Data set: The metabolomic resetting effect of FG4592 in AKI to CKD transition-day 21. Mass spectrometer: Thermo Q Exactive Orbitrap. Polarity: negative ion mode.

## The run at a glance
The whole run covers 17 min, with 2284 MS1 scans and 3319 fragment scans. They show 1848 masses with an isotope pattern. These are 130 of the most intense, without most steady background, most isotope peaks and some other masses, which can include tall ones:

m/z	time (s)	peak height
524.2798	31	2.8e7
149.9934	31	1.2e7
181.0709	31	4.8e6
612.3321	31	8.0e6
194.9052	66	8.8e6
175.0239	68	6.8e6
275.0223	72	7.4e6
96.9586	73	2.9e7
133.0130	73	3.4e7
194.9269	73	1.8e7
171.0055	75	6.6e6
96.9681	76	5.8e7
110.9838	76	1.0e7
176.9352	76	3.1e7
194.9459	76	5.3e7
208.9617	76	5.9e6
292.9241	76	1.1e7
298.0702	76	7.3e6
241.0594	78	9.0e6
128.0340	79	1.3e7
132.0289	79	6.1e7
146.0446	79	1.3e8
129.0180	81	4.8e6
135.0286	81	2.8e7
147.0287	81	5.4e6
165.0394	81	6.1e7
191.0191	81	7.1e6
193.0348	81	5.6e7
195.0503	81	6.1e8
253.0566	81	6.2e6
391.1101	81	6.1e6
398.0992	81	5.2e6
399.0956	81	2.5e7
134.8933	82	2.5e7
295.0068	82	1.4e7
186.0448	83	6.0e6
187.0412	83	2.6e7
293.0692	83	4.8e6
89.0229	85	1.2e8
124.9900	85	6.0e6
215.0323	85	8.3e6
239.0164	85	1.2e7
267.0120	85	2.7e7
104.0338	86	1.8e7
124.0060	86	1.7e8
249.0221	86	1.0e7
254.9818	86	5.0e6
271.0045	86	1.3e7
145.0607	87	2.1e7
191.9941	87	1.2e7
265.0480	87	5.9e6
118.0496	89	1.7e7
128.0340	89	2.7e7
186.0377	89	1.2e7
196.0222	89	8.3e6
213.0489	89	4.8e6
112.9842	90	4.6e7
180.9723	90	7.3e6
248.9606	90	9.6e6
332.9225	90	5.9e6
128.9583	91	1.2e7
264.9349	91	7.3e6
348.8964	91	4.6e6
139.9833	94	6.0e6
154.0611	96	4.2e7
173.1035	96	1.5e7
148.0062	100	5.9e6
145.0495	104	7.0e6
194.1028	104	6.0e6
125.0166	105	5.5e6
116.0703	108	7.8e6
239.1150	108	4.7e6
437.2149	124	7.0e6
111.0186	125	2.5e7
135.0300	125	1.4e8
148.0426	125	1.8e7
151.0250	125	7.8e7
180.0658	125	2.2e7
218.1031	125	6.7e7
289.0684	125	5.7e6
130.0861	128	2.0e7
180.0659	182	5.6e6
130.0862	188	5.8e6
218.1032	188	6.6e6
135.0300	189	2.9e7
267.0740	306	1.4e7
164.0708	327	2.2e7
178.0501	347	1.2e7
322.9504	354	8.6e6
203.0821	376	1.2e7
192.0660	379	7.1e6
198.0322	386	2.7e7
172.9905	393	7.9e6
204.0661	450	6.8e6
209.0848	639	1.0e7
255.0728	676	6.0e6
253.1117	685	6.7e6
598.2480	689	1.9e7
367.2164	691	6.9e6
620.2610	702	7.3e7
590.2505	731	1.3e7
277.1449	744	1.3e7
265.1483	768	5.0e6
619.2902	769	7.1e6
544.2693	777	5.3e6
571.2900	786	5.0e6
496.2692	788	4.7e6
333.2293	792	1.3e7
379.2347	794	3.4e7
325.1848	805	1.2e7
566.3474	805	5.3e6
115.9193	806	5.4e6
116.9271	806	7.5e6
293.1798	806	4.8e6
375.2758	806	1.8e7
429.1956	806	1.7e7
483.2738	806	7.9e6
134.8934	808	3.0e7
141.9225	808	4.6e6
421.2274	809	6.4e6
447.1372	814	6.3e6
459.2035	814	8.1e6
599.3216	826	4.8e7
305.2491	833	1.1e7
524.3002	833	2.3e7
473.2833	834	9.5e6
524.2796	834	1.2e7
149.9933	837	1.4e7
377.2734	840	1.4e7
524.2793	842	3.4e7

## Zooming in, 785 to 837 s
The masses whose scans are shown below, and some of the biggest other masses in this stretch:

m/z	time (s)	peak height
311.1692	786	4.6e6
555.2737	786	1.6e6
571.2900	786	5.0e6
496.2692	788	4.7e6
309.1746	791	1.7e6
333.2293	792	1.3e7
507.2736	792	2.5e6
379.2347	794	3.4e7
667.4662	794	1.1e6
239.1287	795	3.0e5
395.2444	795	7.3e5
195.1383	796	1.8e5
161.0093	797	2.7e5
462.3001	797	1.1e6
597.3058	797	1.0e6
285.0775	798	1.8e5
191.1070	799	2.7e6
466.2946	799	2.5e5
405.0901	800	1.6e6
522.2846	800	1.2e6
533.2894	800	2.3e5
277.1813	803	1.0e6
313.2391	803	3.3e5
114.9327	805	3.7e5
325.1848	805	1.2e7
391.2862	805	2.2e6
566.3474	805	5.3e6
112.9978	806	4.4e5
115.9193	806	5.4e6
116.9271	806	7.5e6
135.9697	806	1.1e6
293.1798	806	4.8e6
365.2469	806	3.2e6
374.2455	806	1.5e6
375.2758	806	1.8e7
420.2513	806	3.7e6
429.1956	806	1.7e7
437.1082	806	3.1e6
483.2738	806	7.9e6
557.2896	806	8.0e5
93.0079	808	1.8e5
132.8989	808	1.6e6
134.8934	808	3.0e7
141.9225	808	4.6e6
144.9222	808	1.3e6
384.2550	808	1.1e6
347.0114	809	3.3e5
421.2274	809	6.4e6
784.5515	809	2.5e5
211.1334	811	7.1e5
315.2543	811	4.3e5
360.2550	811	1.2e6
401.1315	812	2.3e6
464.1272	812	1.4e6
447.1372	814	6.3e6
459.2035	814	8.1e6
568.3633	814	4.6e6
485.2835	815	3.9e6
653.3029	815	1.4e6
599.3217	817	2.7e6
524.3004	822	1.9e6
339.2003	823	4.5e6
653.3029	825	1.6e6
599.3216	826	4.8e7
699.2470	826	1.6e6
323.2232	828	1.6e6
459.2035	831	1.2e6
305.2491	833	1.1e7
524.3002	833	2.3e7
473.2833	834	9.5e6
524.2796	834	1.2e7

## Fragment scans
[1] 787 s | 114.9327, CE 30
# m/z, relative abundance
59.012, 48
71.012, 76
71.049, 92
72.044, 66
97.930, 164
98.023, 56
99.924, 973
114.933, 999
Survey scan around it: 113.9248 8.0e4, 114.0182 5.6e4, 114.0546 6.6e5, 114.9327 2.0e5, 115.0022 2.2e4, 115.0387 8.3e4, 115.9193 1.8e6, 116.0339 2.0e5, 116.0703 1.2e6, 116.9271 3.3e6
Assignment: No confident formula. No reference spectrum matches.

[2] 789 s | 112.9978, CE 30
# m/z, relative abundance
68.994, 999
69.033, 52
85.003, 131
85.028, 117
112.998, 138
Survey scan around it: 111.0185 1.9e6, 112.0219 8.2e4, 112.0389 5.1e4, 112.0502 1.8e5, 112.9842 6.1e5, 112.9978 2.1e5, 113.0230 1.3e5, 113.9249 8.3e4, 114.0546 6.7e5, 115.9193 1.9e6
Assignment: Likely formula C3H2N2O3 ([M-H]-, ion C3HN2O3-). Much of the strong signal is not assigned to this ion. The spectrum may be mixed.

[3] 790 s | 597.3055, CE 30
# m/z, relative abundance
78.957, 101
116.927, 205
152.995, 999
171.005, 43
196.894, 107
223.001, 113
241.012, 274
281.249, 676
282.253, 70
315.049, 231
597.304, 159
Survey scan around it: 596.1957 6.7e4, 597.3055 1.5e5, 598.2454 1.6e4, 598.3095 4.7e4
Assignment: LPI 18:1, C27H51O12P, [M-H]-; lysophosphatidylinositol by its class-specific fragments. Double-bond position and branching are not determined.
Peaks:
- 78.957 O3P-
- 152.995 C3H6O5P-
- 597.304 C27H50O12P- precursor

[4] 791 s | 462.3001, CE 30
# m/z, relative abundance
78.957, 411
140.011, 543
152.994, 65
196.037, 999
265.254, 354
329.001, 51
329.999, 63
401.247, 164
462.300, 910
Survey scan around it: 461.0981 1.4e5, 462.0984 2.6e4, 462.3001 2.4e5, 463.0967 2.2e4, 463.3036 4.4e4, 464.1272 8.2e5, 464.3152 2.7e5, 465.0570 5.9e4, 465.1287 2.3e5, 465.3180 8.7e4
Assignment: Ion formula C23H45NO6P-; adduct and structure open. Class: Glycerophospholipids.
Peaks:
- 78.957 O3P-
- 140.011 C2H7NO4P-
- 152.994 C3H6O5P-
- 265.254 C18H33O-
- 401.247 C21H38O5P- (loss of C2H7NO)

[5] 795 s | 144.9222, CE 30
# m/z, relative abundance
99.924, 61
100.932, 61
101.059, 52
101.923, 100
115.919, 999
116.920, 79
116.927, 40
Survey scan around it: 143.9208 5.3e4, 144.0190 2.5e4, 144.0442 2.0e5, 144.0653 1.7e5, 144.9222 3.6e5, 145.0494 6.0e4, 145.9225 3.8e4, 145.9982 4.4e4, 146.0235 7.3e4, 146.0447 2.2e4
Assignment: Likely inorganic or metal-containing ion.

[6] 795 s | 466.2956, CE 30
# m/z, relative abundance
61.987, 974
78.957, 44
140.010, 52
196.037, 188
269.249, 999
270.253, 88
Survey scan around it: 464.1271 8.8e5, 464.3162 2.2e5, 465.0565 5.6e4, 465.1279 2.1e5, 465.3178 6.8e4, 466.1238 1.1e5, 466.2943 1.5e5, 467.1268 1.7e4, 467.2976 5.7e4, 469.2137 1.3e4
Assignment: Ion formula C22H45NO7P-; adduct and structure open. A better scan would help confirm this.

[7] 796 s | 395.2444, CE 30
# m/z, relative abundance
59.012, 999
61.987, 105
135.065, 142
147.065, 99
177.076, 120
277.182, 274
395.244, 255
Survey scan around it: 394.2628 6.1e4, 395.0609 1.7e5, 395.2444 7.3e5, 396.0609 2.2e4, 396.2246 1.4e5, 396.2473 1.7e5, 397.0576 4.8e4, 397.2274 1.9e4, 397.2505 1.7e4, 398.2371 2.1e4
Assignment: Ion formula C22H35O6-; adduct and structure open.
Peaks:
- 59.012 C2H3O2-
- 135.065 C5H11O4-
- 147.065 C6H11O4-
- 177.076 C7H13O5-
- 395.244 C22H35O6- precursor

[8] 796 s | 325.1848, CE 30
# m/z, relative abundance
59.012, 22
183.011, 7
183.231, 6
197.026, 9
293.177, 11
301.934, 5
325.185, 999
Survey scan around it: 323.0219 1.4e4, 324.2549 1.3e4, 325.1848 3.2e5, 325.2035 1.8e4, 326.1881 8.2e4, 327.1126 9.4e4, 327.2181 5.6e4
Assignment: Likely formula C18H30O3S ([M-H]-, ion C18H29O3S-). A better scan would help confirm this.
Peaks:
- 59.012 C2H3O2-
- 183.011 C8H7O3S-
- 197.026 C9H9O3S-
- 325.185 C18H29O3S- precursor
Candidates for C18H30O3S [M-H]-, with the chance of each:
- 2-dodecylbenzenesulfonic acid, CCCCCCCCCCCCc1ccccc1S(=O)(=O)O (0.10)
- Dodecylbenzenesulfonic acid, CCCCCCCCCCCCc1ccc(S(=O)(=O)O)cc1 (0.10)
- 4-dodecan-3-ylbenzenesulfonic acid, CCCCCCCCCC(CC)c1ccc(S(=O)(=O)O)cc1 (0.03)
- 3-dodecylbenzenesulfonic acid, CCCCCCCCCCCCc1cccc(S(=O)(=O)O)c1 (0.03)
- other (0.74)

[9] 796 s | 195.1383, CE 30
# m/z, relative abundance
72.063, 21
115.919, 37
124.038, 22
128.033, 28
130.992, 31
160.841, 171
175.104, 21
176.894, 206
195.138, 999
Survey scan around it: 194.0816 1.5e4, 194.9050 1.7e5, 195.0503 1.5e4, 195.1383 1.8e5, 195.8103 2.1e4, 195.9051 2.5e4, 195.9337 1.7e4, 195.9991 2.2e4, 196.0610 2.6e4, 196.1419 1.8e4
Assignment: Tentative composition C12H19O2-. The spectrum may be mixed.

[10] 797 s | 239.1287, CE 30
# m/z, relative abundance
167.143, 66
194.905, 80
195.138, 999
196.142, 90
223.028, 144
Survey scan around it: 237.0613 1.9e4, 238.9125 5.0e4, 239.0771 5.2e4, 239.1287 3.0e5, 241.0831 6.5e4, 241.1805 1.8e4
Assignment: Tentative composition C13H19O4-. The call may need more than this one scan.
Peaks:
- 167.143 C11H19O- (loss of C2O3)
- 195.138 C12H19O2- (loss of CO2)

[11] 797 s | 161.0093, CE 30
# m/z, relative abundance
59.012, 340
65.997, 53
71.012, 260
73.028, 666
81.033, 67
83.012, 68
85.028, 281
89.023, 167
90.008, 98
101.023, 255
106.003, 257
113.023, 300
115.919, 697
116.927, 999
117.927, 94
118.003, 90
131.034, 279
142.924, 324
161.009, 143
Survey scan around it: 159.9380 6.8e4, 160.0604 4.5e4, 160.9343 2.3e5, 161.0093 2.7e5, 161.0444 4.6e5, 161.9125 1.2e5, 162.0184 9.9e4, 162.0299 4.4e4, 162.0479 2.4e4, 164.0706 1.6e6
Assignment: Low-mass fragments fit 89.023 C3H5O3-, 73.028 C3H5O2-, 71.012 C3H3O2-, 59.012 C2H3O2-. No confident formula. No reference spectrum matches. The spectrum may be mixed.

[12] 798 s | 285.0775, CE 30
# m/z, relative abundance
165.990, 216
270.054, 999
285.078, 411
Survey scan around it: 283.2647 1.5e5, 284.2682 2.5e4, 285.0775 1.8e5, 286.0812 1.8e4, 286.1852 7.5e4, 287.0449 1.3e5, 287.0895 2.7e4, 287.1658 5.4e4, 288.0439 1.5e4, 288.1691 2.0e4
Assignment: Reads as iron adduct ion (FeC13H20NONa-).

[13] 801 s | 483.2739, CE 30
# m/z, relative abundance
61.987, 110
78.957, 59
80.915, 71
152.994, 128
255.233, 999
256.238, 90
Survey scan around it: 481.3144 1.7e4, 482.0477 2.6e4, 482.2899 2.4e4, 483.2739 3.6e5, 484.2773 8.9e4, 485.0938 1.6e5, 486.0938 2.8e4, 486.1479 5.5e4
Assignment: [M-H]- of LPG 16:0, C22H45O9P (rule-based lipid annotation).
Peaks:
- 78.957 O3P-
- 152.994 C3H6O5P-
- 255.233 C16H31O2-

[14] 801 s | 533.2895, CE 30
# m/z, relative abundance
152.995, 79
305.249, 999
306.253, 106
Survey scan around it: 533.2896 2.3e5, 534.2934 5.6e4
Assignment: Lipid: LPG 20:3 (C26H47O9P, [M-H]-). Double-bond position and branching are not determined.
Peaks:
- 152.995 C3H6O5P-

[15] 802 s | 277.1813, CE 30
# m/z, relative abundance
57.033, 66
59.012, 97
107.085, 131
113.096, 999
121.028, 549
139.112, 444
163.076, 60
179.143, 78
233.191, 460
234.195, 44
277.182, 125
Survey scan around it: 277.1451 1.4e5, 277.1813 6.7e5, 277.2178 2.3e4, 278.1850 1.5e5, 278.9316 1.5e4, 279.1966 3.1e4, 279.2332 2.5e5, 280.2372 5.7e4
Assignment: A weak lead: FA 17:4;O, C17H26O3, [M-H]-.
Peaks:
- 57.033 C3H5O-
- 59.012 C2H3O2-
- 107.085 C8H11-
- 113.096 C7H13O-
- 121.028 C7H5O2-
- 139.112 C9H15O-
- 163.076 C10H11O2-
- 179.143 C12H19O- (loss of C5H6O2)
- 233.191 C16H25O- (loss of CO2)

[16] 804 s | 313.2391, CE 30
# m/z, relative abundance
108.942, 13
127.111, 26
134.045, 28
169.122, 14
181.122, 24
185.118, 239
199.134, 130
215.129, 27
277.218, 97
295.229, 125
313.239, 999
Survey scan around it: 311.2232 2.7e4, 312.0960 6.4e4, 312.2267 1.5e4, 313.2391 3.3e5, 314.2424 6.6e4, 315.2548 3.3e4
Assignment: Likely formula C18H34O4 ([M-H]-, ion C18H33O4-).
Peaks:
- 127.111 C8H15O-
- 169.122 C10H17O2-
- 181.122 C11H17O2-
- 185.118 C10H17O3-
- 199.134 C11H19O3-
- 215.129 C11H19O4- (loss of C7H14)
Candidates for C18H34O4 [M-H]-, with the chance of each:
- CCCCCCC1OC1C(O)CCCCCCCCC(=O)O (in silico) (0.15)
- 8-[3-(1-hydroxyoctyl)oxiran-2-yl]octanoic acid, CCCCCCCC(O)C1OC1CCCCCCCC(=O)O (0.03)
- other (0.82)

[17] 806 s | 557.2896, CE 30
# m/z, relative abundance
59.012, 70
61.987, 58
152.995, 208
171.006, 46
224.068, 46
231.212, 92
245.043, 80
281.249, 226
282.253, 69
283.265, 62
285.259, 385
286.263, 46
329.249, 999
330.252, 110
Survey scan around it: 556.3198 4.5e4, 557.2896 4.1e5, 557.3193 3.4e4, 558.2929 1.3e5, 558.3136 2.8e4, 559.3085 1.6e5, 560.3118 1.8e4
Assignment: [M-H]- of LPG 22:5, C28H47O9P (rule-based lipid annotation).
Peaks:
- 59.012 C2H3O2-
- 152.995 C3H6O5P-
- 231.212 C17H27-

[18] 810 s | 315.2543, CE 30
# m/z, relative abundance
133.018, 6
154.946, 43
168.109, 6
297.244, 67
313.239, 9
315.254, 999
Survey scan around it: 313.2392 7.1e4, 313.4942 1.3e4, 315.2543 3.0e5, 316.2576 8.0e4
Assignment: Tentative composition C18H35O4-.
Peaks:
- 297.244 C18H33O3- (loss of H2O)
- 315.254 C18H35O4- precursor
Candidates for C18H36O4 [M-H]-, with the chance of each:
- 9,10-Dihydroxystearic acid, CCCCCCCCC(O)C(O)CCCCCCCC(=O)O (0.27)
- other (0.73)

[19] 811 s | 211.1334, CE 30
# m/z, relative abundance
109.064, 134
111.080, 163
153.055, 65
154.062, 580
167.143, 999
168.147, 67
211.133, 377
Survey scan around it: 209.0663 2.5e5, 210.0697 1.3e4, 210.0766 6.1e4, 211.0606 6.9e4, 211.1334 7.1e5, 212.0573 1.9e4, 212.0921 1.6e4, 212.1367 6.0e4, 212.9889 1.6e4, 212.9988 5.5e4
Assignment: Likely formula C12H20O3 ([M-H]-, ion C12H19O3-).
Peaks:
- 109.064 C7H9O-
- 111.080 C7H11O-
- 153.055 C8H9O3- (loss of C4H10)
- 167.143 C11H19O- (loss of CO2)
- 211.133 C12H19O3- precursor
Candidates for C12H20O3 [M-H]-, with the chance of each:
- 2-tert-butyl-5,5-dimethyl-4-oxohex-2-enoic acid, CC(C)(C)C(=O)C=C(C(=O)O)C(C)(C)C (0.06)
- 3,3-bis(2-methylpropyl)oxolane-2,5-dione, CC(C)CC1(CC(C)C)CC(=O)OC1=O (0.06)
- 3,5-ditert-butyl-5-hydroxyfuran-2-one, CC(C)(C)C1=CC(O)(C(C)(C)C)OC1=O (0.06)
- 3,4-ditert-butyloxolane-2,5-dione, CC(C)(C)C1C(=O)OC(=O)C1C(C)(C)C (0.03)
- other (0.79)

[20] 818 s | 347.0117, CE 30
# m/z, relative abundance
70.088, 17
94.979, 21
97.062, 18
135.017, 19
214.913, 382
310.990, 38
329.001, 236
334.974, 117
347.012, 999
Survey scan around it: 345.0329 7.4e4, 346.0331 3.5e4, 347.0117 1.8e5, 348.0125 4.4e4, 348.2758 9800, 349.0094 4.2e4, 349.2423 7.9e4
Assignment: Precursor loses H2O to 329.001, 2 H2O to 310.990. No confident formula. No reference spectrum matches.

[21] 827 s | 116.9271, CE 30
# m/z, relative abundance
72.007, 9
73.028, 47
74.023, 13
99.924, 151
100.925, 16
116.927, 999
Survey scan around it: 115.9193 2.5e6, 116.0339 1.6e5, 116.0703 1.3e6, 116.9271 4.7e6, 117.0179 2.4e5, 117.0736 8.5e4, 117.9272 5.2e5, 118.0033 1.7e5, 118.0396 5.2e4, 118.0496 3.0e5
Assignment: No confident formula. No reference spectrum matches.

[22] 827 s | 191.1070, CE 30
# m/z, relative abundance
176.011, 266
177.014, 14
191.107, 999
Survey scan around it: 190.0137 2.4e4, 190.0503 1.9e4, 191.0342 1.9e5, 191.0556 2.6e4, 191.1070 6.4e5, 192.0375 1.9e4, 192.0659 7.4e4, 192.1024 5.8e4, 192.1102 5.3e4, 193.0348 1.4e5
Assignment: Tentative composition C12H15O2-.

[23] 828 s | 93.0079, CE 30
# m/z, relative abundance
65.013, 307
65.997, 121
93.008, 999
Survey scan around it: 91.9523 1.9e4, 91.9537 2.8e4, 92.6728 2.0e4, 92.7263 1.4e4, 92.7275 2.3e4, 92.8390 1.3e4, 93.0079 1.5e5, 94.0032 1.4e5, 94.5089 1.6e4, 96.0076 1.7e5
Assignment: Precursor loses HCN to 65.997, CO to 65.013. No confident formula. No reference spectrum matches.

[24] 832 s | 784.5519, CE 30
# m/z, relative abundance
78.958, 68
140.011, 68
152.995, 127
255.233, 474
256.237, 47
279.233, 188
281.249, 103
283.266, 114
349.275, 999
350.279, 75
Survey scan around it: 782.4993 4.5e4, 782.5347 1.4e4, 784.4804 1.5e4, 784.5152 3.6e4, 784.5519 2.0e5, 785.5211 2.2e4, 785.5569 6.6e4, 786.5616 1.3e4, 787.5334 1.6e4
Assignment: A weak lead: PE 38:3;O, C43H80NO9P, [M-H]-.
Peaks:
- 78.958 O3P-
- 140.011 C2H7NO4P-
- 152.995 C3H6O5P-
- 255.233 C16H31O2-
- 279.233 C18H31O2-
- 281.249 C18H33O2-

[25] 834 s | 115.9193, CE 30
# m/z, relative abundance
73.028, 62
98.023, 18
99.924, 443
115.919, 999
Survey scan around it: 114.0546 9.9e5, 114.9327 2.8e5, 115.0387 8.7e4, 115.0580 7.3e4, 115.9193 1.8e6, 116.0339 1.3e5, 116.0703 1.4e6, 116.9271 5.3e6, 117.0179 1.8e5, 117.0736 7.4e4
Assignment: Likely inorganic or metal-containing ion.

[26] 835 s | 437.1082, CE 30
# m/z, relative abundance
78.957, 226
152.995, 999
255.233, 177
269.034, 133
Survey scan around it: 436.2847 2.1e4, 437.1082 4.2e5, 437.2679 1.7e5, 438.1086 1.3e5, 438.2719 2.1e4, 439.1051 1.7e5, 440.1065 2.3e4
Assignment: Tentative formulas, best first: C20H22ClN2O7- 0.15. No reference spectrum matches.

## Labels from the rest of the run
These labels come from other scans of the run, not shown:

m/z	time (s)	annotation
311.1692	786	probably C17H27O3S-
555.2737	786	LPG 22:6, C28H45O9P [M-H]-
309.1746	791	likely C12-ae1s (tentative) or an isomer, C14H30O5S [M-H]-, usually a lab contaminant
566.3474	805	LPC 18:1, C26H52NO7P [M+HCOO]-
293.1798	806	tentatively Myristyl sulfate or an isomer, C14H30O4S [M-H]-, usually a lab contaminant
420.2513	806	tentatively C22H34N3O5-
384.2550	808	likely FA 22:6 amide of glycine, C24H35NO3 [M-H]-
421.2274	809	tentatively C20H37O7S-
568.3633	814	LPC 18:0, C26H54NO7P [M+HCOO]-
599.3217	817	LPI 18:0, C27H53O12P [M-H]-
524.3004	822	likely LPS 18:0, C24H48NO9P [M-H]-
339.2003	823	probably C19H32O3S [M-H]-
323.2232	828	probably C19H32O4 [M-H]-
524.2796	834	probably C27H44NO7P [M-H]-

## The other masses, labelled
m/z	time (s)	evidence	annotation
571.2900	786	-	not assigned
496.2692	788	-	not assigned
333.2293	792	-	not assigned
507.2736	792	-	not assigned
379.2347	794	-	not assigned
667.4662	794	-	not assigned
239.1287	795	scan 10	tentatively C13H19O4-
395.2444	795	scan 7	C22H35O6-
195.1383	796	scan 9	tentatively C12H19O2- (the spectrum may be mixed)
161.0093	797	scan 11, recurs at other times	not assigned (perhaps background, or a peak's tail)
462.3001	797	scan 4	C23H45NO6P-
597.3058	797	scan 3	LPI 18:1, C27H51O12P [M-H]-
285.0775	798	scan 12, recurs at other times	probably an iron adduct ion (perhaps background, or a peak's tail)
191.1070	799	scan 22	tentatively C12H15O2-
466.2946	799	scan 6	probably C22H45NO7P-
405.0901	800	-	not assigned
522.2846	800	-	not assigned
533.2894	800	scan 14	LPG 20:3, C26H47O9P [M-H]-
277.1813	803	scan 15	tentatively FA 17:4;O, C17H26O3 [M-H]-
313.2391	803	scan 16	probably C18H34O4 [M-H]-
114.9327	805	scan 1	not assigned
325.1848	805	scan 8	probably C18H30O3S [M-H]-
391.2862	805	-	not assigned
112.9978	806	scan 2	probably C3H2N2O3 [M-H]- (the spectrum may be mixed)
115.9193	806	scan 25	probably an inorganic or metal-containing ion
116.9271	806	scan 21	not assigned
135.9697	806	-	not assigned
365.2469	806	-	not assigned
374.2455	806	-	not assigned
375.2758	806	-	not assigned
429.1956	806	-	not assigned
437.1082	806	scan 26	not assigned
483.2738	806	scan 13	LPG 16:0, C22H45O9P [M-H]-
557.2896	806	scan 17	LPG 22:5, C28H47O9P [M-H]-
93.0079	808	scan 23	not assigned
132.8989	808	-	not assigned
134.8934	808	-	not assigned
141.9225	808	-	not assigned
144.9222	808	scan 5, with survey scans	probably an isotope peak of 141.9225
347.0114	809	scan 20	not assigned
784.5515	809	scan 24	tentatively PE 38:3;O, C43H80NO9P [M-H]-
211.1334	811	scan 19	probably C12H20O3 [M-H]-
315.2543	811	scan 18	tentatively C18H35O4-
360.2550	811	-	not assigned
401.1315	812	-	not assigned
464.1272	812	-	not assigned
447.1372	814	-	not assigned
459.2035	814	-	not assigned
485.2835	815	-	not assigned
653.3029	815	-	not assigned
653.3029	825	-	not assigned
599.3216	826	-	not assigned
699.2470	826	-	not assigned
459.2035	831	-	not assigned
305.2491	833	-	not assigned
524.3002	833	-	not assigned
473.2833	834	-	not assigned